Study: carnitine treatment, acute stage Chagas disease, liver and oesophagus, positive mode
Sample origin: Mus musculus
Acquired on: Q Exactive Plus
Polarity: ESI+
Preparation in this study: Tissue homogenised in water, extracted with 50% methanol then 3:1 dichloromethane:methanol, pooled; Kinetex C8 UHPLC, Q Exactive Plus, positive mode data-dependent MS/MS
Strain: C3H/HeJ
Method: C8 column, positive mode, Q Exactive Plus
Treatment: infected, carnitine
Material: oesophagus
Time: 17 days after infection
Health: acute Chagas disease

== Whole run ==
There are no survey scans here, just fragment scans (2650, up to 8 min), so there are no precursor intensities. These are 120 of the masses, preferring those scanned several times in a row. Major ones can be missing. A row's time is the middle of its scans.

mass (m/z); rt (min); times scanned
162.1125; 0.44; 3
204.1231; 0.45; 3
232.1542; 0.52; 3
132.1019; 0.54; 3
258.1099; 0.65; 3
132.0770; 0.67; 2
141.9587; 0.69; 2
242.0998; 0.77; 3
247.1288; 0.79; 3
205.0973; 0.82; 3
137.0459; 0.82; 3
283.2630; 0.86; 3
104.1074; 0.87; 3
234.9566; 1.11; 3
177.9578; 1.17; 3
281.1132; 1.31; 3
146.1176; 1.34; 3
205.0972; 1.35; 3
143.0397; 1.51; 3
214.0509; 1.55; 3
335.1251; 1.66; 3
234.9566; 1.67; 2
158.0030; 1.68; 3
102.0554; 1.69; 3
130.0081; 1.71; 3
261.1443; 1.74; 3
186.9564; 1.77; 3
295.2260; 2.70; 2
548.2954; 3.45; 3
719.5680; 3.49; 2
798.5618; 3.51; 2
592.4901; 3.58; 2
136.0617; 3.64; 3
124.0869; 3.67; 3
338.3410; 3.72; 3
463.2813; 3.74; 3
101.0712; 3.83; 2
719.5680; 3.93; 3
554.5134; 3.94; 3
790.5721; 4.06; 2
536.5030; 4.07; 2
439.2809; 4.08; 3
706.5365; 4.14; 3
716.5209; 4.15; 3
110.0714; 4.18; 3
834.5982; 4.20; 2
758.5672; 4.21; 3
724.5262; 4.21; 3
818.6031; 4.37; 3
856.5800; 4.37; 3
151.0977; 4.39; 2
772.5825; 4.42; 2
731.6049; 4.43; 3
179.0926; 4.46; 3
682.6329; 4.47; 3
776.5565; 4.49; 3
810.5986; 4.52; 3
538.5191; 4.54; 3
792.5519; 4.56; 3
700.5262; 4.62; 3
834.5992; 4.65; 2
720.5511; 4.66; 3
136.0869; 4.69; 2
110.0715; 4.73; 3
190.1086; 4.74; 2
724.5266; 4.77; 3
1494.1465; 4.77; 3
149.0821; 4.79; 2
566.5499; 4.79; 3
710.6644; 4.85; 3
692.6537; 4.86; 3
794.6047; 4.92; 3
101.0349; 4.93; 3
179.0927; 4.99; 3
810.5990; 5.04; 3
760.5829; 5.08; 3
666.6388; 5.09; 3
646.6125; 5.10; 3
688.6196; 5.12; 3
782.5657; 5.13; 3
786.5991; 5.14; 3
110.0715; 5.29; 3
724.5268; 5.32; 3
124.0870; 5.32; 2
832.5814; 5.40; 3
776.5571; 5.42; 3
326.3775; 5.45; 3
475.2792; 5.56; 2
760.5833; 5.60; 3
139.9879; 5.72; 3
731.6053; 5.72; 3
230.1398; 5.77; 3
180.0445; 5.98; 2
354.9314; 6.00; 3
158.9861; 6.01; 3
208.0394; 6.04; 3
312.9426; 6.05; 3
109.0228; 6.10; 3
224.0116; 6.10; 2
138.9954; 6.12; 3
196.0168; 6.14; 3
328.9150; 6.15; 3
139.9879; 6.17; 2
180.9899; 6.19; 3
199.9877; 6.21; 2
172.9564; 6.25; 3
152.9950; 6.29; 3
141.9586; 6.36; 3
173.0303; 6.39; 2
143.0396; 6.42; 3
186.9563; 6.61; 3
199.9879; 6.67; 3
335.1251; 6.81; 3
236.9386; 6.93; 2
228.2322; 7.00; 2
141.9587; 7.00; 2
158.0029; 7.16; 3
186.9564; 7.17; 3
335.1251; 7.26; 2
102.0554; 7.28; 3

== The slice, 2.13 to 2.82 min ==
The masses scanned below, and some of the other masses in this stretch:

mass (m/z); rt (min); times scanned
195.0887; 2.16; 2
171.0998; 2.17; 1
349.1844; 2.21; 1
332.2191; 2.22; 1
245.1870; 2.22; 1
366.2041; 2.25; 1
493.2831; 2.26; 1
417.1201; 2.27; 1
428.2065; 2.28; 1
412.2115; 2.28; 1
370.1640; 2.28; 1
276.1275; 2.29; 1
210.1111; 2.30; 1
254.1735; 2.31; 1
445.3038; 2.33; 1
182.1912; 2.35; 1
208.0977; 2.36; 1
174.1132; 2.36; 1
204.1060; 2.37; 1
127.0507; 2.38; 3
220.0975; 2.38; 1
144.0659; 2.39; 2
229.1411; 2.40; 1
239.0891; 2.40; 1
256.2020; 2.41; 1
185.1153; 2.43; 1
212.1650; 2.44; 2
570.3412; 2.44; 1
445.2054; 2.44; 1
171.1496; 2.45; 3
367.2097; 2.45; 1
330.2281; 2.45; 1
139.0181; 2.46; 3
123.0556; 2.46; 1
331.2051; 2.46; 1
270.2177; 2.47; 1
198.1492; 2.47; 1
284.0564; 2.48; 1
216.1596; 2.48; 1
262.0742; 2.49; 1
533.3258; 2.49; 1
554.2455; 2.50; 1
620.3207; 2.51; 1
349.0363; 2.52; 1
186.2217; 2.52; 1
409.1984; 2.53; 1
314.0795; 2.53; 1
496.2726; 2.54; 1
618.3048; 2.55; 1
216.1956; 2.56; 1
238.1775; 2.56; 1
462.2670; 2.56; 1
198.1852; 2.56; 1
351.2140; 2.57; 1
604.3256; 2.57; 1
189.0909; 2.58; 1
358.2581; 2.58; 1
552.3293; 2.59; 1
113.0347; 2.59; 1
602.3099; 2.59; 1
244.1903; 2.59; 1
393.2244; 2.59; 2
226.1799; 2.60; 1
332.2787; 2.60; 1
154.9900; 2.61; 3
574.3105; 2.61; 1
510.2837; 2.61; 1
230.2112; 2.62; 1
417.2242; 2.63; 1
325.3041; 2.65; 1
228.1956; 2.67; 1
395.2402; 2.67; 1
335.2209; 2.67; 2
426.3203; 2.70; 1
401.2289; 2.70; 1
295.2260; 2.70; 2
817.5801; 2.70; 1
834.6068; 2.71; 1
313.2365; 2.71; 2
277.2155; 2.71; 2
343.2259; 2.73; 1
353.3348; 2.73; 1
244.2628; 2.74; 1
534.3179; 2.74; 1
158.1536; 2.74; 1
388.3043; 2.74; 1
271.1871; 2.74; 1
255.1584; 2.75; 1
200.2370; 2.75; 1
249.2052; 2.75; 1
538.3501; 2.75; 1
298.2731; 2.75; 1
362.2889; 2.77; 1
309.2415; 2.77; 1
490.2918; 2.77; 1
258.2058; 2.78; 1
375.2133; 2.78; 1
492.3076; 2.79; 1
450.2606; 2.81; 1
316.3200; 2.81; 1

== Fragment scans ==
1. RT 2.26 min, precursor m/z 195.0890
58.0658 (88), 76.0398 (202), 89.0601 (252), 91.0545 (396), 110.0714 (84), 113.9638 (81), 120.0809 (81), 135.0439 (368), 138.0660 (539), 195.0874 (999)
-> By mass alone: 138.0660 C6H8N3O+, 120.0809 C8H10N+, 110.0714 C5H8N3+, 91.0545 C7H7+, 89.0601 C4H9O2+, 76.0398 C2H6NO2+, 58.0658 C3H8N+.

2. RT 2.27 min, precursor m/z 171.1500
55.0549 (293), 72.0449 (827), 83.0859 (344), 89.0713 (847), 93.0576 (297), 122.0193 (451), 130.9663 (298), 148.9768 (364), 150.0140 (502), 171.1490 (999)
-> Likely formula C9H18N2O ([M+H]+, ion C9H19N2O+). This scan alone may not settle the call.
Peaks: 171.1490: precursor; 93.0576: C6H7N+•; 89.0713: C3H9N2O+ (C6H10 lost); 83.0859: C6H11+ (C3H8N2O lost); 72.0449: C3H6NO+ (C6H13N lost); 55.0549: C4H7+

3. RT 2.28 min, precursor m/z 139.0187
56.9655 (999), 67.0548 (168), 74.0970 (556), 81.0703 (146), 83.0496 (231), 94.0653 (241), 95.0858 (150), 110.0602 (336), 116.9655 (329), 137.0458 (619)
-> Likely inorganic or metal-containing ion. This scan alone may not settle the call.

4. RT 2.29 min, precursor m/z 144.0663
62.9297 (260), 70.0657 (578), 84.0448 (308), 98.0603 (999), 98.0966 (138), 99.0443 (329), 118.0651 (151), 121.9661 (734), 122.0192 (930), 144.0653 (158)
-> Precursor loses CH3NO to 99.0443, CH2O2 to 98.0603, C2H4O2 to 84.0448, C2H2O3 to 70.0657. By mass alone: 99.0443 C5H7O2+, 98.0603 C5H8NO+, 84.0448 C4H6NO+, 70.0657 C4H8N+.

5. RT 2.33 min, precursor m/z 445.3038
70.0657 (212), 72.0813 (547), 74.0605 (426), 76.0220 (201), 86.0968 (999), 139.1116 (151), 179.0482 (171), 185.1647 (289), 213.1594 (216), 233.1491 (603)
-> Likely formula C21H40N4O6 ([M+H]+, ion C21H41N4O6+).
Peaks: 233.1491: C10H21N2O4+; 213.1594: C11H21N2O2+; 185.1647: C10H21N2O+; 139.1116: C9H15O+; 86.0968: C5H12N+; 74.0605: C3H8NO+; 72.0813: C4H10N+; 70.0657: C4H8N+

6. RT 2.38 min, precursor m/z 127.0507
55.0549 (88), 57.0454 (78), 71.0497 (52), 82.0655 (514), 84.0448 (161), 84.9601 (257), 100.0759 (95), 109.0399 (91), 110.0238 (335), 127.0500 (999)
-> Likely formula C5H6N2O2 ([M+H]+, ion C5H7N2O2+).

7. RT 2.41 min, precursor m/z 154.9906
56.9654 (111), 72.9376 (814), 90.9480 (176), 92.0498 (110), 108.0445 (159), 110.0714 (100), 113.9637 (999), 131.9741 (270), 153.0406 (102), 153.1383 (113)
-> Reads as iron adduct ion (FeC4H7N2O+).

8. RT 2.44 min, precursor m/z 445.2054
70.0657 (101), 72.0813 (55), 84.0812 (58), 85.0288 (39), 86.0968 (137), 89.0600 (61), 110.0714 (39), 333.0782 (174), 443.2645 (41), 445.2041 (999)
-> By mass alone: 110.0714 C5H8N3+, 89.0600 C4H9O2+, 86.0968 C5H12N+, 85.0288 C4H5O2+, 84.0812 C5H10N+, 72.0813 C4H10N+, 70.0657 C4H8N+.

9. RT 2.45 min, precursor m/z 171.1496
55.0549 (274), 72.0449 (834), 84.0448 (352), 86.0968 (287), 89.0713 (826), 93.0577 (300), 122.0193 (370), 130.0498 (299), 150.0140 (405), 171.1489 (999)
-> Tentatively 3-Cyclohexyl-1,1-dimethylurea, CN(C)C(=O)NC1CCCCC1 (C9H18N2O, [M+H]+). This scan alone may not settle the call.
Possible structures for C9H18N2O [M+H]+ (probability): 3-Cyclohexyl-1,1-dimethylurea, CN(C)C(=O)NC1CCCCC1 (0.58); something else (0.42)
Peaks: 171.1489: precursor; 93.0577: C6H7N+•; 89.0713: C3H9N2O+ (C6H10 lost); 86.0968: C5H12N+ (C4H7NO lost); 84.0448: C4H6NO+ (C5H13N lost); 72.0449: C3H6NO+ (C6H13N lost); 55.0549: C4H7+

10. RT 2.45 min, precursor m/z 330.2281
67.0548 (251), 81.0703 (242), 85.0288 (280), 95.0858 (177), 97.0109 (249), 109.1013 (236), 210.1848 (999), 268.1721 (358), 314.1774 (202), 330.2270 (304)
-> Composition C17H32NO5+; not identified further.
Peaks: 330.2270: precursor; 210.1848: C13H24NO+; 109.1013: C8H13+; 95.0858: C7H11+; 85.0288: C4H5O2+; 81.0703: C6H9+; 67.0548: C5H7+

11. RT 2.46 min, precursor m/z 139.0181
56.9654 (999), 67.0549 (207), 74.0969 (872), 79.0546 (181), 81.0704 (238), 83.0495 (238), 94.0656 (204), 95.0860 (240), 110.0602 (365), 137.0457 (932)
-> Not annotated.

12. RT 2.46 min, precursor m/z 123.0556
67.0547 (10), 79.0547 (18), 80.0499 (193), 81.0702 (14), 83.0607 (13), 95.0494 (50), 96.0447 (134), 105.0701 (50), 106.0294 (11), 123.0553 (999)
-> Tentatively Nicotinamide, NC(=O)c1cccnc1 or a related isomer (C6H6N2O, [M+H]+).
Possible structures for C6H6N2O [M+H]+ (probability): Nicotinamide, NC(=O)c1cccnc1 (0.44); something else (0.56)
Peaks: 123.0553: precursor; 106.0294: C6H4NO+ (NH3 lost); 96.0447: C5H6NO+ (HCN lost); 80.0499: C5H6N+ (HNCO lost); 67.0547: C5H7+ (CN2O lost)

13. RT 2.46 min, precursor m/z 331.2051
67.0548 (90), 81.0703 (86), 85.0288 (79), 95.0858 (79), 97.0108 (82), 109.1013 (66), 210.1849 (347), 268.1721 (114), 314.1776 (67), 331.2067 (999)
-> Likely formula C16H30N2O3S ([M+H]+, ion C16H31N2O3S+). This scan alone may not settle the call.
Peaks: 331.2067: precursor; 314.1776: C16H28NO3S+ (NH3 lost); 268.1721: C15H26NOS+ (CH5NO2 lost); 210.1849: C13H24NO+; 109.1013: C8H13+; 97.0108: C5H5S+; 95.0858: C7H11+; 85.0288: C4H5O2+; 81.0703: C6H9+; 67.0548: C5H7+

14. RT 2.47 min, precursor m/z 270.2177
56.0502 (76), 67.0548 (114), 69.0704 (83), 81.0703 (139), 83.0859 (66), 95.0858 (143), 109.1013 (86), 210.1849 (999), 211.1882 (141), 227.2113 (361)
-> Likely formula C14H27N3O2 ([M+H]+, ion C14H28N3O2+).
Peaks: 227.2113: C13H27N2O+ (HNCO lost); 210.1849: C13H24NO+ (CH4N2O lost); 109.1013: C8H13+; 95.0858: C7H11+; 83.0859: C6H11+; 81.0703: C6H9+; 69.0704: C5H9+; 67.0548: C5H7+; 56.0502: C3H6N+

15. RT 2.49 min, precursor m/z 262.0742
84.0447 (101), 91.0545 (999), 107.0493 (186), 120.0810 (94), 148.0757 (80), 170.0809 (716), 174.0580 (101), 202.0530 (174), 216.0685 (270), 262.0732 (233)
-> Ion C10H16NO5S+; neutral C10H15NO5S, RDBE 4; structure open.
Peaks: 262.0732: precursor; 216.0685: C9H14NO3S+ (CH2O2 lost); 202.0530: C8H12NO3S+ (C2H4O2 lost); 174.0580: C7H12NO2S+ (C3H4O3 lost); 170.0809: C8H12NO3+ (C2H4O2S lost); 148.0757: C9H10NO+; 120.0810: C8H10N+; 107.0493: C7H7O+; 91.0545: C7H7+; 84.0447: C4H6NO+

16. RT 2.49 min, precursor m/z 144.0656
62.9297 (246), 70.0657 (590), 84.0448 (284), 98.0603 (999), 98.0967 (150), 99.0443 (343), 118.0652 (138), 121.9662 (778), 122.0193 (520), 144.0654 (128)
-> Composition C6H10NO3+; not identified further. This scan alone may not settle the call.
Peaks: 144.0654: precursor; 99.0443: C5H7O2+ (CH3NO lost)

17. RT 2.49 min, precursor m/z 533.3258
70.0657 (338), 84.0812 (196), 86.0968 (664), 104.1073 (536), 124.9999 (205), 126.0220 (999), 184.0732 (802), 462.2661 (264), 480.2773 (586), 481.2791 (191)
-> By mass alone: 104.1073 C5H14NO+, 86.0968 C5H12N+, 84.0812 C5H10N+, 70.0657 C4H8N+.

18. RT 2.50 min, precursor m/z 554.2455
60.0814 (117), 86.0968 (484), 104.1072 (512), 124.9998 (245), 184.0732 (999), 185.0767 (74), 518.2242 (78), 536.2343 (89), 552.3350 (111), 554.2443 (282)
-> Tentative formulas, best first: C27H37N3NaO8+, score 0.18; C30H34F2N3O5+, score 0.16. By mass alone: 104.1072 C5H14NO+, 86.0968 C5H12N+, 60.0814 C3H10N+.

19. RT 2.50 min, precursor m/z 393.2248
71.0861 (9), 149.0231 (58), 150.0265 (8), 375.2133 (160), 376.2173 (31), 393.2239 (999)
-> Tentatively 6-keto-PGF1a, CCCCCC(O)C=CC1C(O)CC(O)C1CC(=O)CCCCC(=O)O (C20H34O6, [M+Na]+).
Possible structures for C20H34O6 [M+Na]+ (probability): 6-keto-PGF1a, CCCCCC(O)C=CC1C(O)CC(O)C1CC(=O)CCCCC(=O)O (0.63); TXB2, CCCCCC(O)C=CC1OC(O)CC(O)C1CC=CCCCC(=O)O (0.12); 19R-Hydroxy-PGE1, CC(O)CCCC(O)C=CC1C(O)CC(=O)C1CCCCCCC(=O)O (0.06); something else (0.19)
Peaks: 393.2239: precursor; 375.2133: C20H32NaO5+ (H2O lost); 149.0231: C8H5O3+; 71.0861: C5H11+

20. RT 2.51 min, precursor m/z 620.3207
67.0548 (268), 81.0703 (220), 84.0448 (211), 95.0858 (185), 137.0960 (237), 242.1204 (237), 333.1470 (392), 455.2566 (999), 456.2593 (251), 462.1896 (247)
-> Tentative composition C28H50N3O10S+. Another ion of the same compound would help confirm this.
Peaks: 462.1896: C19H32N3O8S+; 242.1204: C12H20NO2S+; 137.0960: C9H13O+; 95.0858: C7H11+; 84.0448: C4H6NO+; 81.0703: C6H9+; 67.0548: C5H7+

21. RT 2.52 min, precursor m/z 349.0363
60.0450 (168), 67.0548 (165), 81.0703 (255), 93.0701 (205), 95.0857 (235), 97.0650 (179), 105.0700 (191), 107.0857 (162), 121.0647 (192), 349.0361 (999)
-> Likely Sulfadimethoxine, COc1cc(NS(=O)(=O)c2ccc(N)cc2)nc(OC)n1 (C12H14N4O4S, [M+K]+). This scan alone may not settle the call.
Possible structures for C12H14N4O4S [M+K]+ (probability): Sulfadimethoxine, COc1cc(NS(=O)(=O)c2ccc(N)cc2)nc(OC)n1 (0.75); something else (0.25)
Peaks: 349.0361: precursor; 121.0647: C8H9O+; 107.0857: C8H11+; 105.0700: C8H9+; 97.0650: C6H9O+; 95.0857: C7H11+; 93.0701: C7H9+; 81.0703: C6H9+; 67.0548: C5H7+; 60.0450: C2H6NO+

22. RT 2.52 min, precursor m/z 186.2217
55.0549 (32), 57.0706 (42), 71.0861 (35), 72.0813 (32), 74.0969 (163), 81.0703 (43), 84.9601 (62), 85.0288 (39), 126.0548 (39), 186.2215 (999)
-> Tentative composition C12H28N+.

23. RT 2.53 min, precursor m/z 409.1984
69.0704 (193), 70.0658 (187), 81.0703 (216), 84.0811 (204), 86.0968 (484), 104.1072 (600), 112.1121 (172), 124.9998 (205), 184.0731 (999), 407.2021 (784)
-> Elutes with scan 19, and together they fit one molecule, C20H34O6, as [M+Na]+ there and [M+K]+ here. Going by this scan only: By mass alone: 112.1121 C7H14N+, 104.1072 C5H14NO+, 86.0968 C5H12N+, 84.0811 C5H10N+, 81.0703 C6H9+, 70.0658 C4H8N+, 69.0704 C5H9+.

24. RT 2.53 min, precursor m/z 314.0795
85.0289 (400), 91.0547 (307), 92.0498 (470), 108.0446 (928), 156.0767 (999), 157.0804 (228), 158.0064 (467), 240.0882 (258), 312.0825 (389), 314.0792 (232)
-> Tentative formulas, best first: C12H16N3O5S+, score 0.56. The first would be C12H15N3O5S as [M+H]+. Assuming C12H16N3O5S+: assigned ions: 240.0882 C11H14NO5+, 156.0767 C6H10N3O2+, 108.0446 C6H6NO+, 92.0498 C6H6N+, 91.0547 C7H7+, 85.0289 C4H5O2+.

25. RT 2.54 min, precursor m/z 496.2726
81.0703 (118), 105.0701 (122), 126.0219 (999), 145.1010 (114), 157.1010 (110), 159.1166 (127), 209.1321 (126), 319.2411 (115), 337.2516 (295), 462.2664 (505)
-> Composition C26H42NO6S+; not identified further.
Peaks: 337.2516: C24H33O+; 319.2411: C24H31+; 209.1321: C16H17+; 159.1166: C12H15+; 157.1010: C12H13+; 145.1010: C11H13+; 126.0219: C2H8NO3S+; 105.0701: C8H9+; 81.0703: C6H9+

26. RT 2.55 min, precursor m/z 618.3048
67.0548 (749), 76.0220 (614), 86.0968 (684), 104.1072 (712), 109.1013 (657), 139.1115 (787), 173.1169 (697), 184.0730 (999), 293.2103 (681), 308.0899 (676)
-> By mass alone: 109.1013 C8H13+, 104.1072 C5H14NO+, 86.0968 C5H12N+, 67.0548 C5H7+.

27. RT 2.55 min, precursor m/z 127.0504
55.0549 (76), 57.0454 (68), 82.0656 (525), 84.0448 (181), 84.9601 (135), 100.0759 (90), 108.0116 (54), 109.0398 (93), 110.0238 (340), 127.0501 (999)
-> Likely formula C5H6N2O2 ([M+H]+, ion C5H7N2O2+).

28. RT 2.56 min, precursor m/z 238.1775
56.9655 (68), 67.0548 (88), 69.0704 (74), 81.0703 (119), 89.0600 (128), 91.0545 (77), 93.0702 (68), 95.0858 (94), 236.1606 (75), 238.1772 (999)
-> Composition C12H25NNaO2+; not identified further. Another ion of the same compound would help confirm this.
Peaks: 238.1772: precursor; 95.0858: C7H11+; 93.0702: C7H9+; 91.0545: C7H7+; 81.0703: C6H9+; 69.0704: C5H9+; 67.0548: C5H7+

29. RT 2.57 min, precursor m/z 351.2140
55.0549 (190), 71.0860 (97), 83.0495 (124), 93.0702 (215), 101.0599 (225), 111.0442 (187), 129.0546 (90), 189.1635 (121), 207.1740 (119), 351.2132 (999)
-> C20H30O5, [M+H]+: CCC=CCC(O)C=CC1C(O)CC2OC(=CCCCC(=O)O)CC21 or an isomer (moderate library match).
Peaks: 351.2132: precursor; 129.0546: C6H9O3+; 111.0442: C6H7O2+; 101.0599: C5H9O2+; 93.0702: C7H9+; 83.0495: C5H7O+; 55.0549: C4H7+

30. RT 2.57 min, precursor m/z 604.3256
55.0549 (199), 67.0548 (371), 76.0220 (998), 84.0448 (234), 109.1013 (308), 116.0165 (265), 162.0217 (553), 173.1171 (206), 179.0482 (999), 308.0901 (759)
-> Tentative composition C28H50N3O9S+. This scan alone may not settle the call.
Peaks: 179.0482: C5H11N2O3S+; 173.1171: C9H17O3+; 162.0217: C5H8NO3S+; 116.0165: C4H6NOS+; 109.1013: C8H13+; 84.0448: C4H6NO+; 76.0220: C2H6NS+; 67.0548: C5H7+; 55.0549: C4H7+

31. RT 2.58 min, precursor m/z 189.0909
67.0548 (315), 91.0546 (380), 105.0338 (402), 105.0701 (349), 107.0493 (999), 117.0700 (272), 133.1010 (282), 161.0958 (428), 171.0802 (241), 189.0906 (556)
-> Composition C12H13O2+; not identified further.
Peaks: 189.0906: precursor; 171.0802: C12H11O+ (H2O lost); 161.0958: C11H13O+ (CO lost); 133.1010: C10H13+ (C2O2 lost); 117.0700: C9H9+ (C3H4O2 lost); 107.0493: C7H7O+ (C5H6O lost); 105.0701: C8H9+ (C4H4O2 lost); 105.0338: C7H5O+ (C5H8O lost); 91.0546: C7H7+ (C5H6O2 lost); 67.0548: C5H7+

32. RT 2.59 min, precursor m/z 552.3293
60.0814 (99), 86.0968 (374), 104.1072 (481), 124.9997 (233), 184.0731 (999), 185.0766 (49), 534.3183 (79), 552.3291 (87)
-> Tentatively the lipid LPC 18:2;O2 (C26H50NO9P, [M+H]+).
Peaks: 552.3291: precursor; 534.3183: C26H49NO8P+ (H2O lost); 184.0731: C5H15NO4P+; 124.9997: C2H6O4P+; 104.1072: C5H14NO+; 86.0968: C5H12N+; 60.0814: C3H10N+

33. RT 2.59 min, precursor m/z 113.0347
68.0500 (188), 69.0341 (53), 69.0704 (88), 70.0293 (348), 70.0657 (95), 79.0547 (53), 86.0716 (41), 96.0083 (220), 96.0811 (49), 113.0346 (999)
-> Likely formula C4H4N2O2 ([M+H]+, ion C4H5N2O2+).

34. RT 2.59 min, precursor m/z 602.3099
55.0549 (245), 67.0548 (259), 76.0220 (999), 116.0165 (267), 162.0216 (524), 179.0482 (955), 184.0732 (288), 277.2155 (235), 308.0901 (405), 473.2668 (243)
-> Likely formula C28H47N3O9S ([M+H]+, ion C28H48N3O9S+).
Peaks: 179.0482: C5H11N2O3S+; 162.0216: C5H8NO3S+; 116.0165: C4H6NOS+; 76.0220: C2H6NS+; 67.0548: C5H7+; 55.0549: C4H7+

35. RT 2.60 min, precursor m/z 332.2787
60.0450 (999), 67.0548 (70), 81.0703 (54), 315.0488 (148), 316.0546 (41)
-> Likely formula C18H37NO4 ([M+H]+, ion C18H38NO4+).
Peaks: 81.0703: C6H9+; 67.0548: C5H7+; 60.0450: C2H6NO+

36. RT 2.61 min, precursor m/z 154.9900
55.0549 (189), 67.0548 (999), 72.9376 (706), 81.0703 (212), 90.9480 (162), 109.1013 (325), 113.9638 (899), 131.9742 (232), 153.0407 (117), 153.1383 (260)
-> Reads as iron adduct ion (FeC4H7N2O+).

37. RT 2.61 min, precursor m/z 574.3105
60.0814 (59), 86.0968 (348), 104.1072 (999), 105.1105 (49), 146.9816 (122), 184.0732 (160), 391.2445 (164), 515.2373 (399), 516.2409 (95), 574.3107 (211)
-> Comes out with scan 32, and together they fit one molecule, C26H50NO9P, as [M+H]+ there and [M+Na]+ here. Tentatively the lipid LPC 18:2;O2 (C26H50NO9P, [M+Na]+).
Peaks: 574.3107: precursor; 515.2373: C23H41NaO9P+ (C3H9N lost); 391.2445: C21H36NaO5+; 146.9816: C2H5NaO4P+; 104.1072: C5H14NO+; 86.0968: C5H12N+; 60.0814: C3H10N+

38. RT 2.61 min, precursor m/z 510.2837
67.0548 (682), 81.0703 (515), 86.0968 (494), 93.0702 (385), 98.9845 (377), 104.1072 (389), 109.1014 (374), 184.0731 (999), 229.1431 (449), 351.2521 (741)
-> Tentative formulas, best first: C23H45NO9P+, score 0.08. By mass alone: 109.1014 C8H13+, 104.1072 C5H14NO+, 93.0702 C7H9+, 86.0968 C5H12N+, 81.0703 C6H9+, 67.0548 C5H7+.

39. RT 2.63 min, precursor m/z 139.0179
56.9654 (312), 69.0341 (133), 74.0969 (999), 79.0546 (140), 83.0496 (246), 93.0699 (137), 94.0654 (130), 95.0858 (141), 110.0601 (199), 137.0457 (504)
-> No confident match or formula.

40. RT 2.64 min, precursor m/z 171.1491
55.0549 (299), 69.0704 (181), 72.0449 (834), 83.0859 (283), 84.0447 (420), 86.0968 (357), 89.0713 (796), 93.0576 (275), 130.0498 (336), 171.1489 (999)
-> Tentative composition C9H19N2O+.
Possible structures for C9H18N2O [M+H]+ (probability): 3-Cyclohexyl-1,1-dimethylurea, CN(C)C(=O)NC1CCCCC1 (0.10); [(E)-hex-2-enyl] N,N-dimethylcarbamimidate, CCCC=CCOC(=N)N(C)C (0.04); something else (0.86)
Peaks: 171.1489: precursor; 93.0576: C6H7N+•; 89.0713: C3H9N2O+ (C6H10 lost); 86.0968: C5H12N+ (C4H7NO lost); 84.0447: C4H6NO+ (C5H13N lost); 83.0859: C6H11+ (C3H8N2O lost); 72.0449: C3H6NO+ (C6H13N lost); 69.0704: C5H9+; 55.0549: C4H7+

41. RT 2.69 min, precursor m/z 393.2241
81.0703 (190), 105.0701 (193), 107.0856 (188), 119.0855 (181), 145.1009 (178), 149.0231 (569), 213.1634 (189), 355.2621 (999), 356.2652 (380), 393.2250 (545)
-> Tentative composition C20H34NaO6+.
Peaks: 393.2250: precursor; 213.1634: C16H21+; 149.0231: C8H5O3+; 145.1009: C11H13+; 119.0855: C9H11+; 107.0856: C8H11+; 105.0701: C8H9+; 81.0703: C6H9+

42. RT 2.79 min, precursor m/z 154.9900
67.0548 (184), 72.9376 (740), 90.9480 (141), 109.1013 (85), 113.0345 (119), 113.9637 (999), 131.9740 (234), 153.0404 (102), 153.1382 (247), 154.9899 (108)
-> Reads as iron adduct ion (FeC4H7N2O+). This scan alone may not settle the call.

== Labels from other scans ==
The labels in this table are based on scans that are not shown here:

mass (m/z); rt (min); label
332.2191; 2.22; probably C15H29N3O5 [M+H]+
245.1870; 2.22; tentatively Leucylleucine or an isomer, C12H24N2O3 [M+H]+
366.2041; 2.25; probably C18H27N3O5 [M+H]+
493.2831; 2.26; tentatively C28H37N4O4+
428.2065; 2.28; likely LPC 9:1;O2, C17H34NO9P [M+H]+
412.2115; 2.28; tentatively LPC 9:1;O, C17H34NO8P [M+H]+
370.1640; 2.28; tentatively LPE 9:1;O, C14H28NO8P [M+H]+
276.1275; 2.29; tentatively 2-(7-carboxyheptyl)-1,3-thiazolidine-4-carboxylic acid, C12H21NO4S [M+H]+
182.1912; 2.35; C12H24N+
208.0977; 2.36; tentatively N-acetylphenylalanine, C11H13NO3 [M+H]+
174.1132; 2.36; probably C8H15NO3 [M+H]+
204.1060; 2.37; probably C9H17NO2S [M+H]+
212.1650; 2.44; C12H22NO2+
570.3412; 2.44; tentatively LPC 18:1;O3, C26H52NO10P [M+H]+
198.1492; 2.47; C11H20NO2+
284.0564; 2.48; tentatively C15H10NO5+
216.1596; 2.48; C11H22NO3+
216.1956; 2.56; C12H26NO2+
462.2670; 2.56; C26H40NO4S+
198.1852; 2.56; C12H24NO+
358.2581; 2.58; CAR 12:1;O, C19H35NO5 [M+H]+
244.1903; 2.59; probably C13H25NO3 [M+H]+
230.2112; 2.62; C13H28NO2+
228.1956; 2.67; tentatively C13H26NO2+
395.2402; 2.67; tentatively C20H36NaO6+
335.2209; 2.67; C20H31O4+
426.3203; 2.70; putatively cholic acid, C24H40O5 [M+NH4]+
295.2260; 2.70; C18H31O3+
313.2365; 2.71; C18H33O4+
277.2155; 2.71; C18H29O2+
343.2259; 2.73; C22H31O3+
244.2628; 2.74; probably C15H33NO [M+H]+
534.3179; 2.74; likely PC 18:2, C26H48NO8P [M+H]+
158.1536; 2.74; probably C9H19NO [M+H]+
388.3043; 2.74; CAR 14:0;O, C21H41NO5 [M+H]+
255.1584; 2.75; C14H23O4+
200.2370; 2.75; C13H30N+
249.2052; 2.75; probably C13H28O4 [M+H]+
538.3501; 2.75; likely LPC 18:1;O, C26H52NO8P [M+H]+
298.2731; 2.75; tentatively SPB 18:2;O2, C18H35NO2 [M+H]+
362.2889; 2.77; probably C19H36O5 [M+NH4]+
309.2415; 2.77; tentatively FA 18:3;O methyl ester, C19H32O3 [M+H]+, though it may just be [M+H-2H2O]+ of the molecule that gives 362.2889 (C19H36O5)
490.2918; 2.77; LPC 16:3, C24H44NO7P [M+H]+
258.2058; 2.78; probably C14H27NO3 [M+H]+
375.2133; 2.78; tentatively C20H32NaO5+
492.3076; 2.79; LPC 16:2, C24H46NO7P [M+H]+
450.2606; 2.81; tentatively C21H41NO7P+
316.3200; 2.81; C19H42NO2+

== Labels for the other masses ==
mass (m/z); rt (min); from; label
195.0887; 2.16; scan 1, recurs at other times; unlabelled (perhaps background, or a peak's tail)
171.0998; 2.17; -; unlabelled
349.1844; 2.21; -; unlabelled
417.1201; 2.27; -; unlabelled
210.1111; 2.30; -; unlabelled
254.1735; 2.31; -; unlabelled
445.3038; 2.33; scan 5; probably C21H40N4O6 [M+H]+
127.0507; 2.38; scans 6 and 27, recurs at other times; probably C5H6N2O2 [M+H]+ (perhaps background, or a peak's tail)
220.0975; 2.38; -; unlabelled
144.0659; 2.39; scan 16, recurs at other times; probably C6H10NO3+ (perhaps background, or a peak's tail)
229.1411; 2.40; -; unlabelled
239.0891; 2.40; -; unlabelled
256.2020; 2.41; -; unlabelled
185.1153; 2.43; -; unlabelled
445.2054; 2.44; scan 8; unlabelled
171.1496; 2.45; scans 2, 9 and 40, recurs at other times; tentatively 3-Cyclohexyl-1,1-dimethylurea, C9H18N2O [M+H]+ (perhaps background, or a peak's tail)
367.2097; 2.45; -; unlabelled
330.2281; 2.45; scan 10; C17H32NO5+
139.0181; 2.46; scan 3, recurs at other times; probably an inorganic or metal-containing ion (perhaps background, or a peak's tail)
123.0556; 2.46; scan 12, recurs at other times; tentatively Nicotinamide or an isomer, C6H6N2O [M+H]+ (perhaps background, or a peak's tail)
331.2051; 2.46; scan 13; probably C16H30N2O3S [M+H]+
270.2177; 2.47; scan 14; probably C14H27N3O2 [M+H]+
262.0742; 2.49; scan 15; C10H16NO5S+
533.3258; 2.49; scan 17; unlabelled
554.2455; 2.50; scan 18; unlabelled
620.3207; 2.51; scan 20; tentatively C28H50N3O10S+
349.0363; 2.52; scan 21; likely Sulfadimethoxine, C12H14N4O4S [M+K]+, often an added standard
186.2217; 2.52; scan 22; tentatively C12H28N+
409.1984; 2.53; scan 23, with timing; probably [M+K]+ of the molecule that gives 393.2244 (tentatively 6-keto-PGF1a)
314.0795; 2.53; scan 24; unlabelled
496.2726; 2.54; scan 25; C26H42NO6S+
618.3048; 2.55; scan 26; unlabelled
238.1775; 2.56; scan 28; probably C12H25NNaO2+
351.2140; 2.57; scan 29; tentatively CCC=CCC(O)C=CC1C(O)CC2OC(=CCCCC(=O)O)CC21 or an isomer, C20H30O5 [M+H]+
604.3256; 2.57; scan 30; tentatively C28H50N3O9S+
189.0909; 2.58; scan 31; C12H13O2+
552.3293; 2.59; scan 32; tentatively LPC 18:2;O2, C26H50NO9P [M+H]+
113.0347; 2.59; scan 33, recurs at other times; probably C4H4N2O2 [M+H]+ (perhaps background, or a peak's tail)
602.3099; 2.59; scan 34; probably C28H47N3O9S [M+H]+
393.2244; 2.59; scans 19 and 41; tentatively 6-keto-PGF1a, C20H34O6 [M+Na]+
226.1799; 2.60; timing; probably [M+H-H2O]+ of the molecule that gives 244.1903 (C13H25NO3)
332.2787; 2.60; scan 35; probably C18H37NO4 [M+H]+
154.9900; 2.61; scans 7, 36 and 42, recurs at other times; probably an iron adduct ion (perhaps background, or a peak's tail)
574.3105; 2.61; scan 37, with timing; probably [M+Na]+ of the molecule that gives 552.3293 (tentatively LPC 18:2;O2)
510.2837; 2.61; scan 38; unlabelled
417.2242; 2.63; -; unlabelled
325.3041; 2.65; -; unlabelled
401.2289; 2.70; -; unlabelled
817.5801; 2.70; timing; probably [2M+H]+ of the molecule that gives 426.3203 (putatively cholic acid)
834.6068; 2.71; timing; probably [2M+NH4]+ of the molecule that gives 426.3203 (putatively cholic acid)
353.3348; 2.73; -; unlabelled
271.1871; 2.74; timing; probably [M+Na]+ of the molecule that gives 249.2052 (C13H28O4)

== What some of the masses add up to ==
- At 2.59 min, 2 masses probably come from one molecule, tentatively LPC 18:2;O2 (C26H50NO9P): 552.3293 [M+H]+ and 574.3105 [M+Na]+.
- At 2.59 min, 2 masses probably come from one molecule, C13H25NO3: 244.1903 [M+H]+ and 226.1799 [M+H-H2O]+.
- At 2.59 min, 2 masses probably come from one molecule, tentatively 6-keto-PGF1a (C20H34O6): 393.2244 [M+Na]+ and 409.1984 [M+K]+.
- At 2.70 min, 3 masses probably come from one molecule, putatively cholic acid (C24H40O5): 426.3203 [M+NH4]+, 817.5801 [2M+H]+ and 834.6068 [2M+NH4]+.
- At 2.75 min, 2 masses probably come from one molecule, C13H28O4: 249.2052 [M+H]+ and 271.1871 [M+Na]+.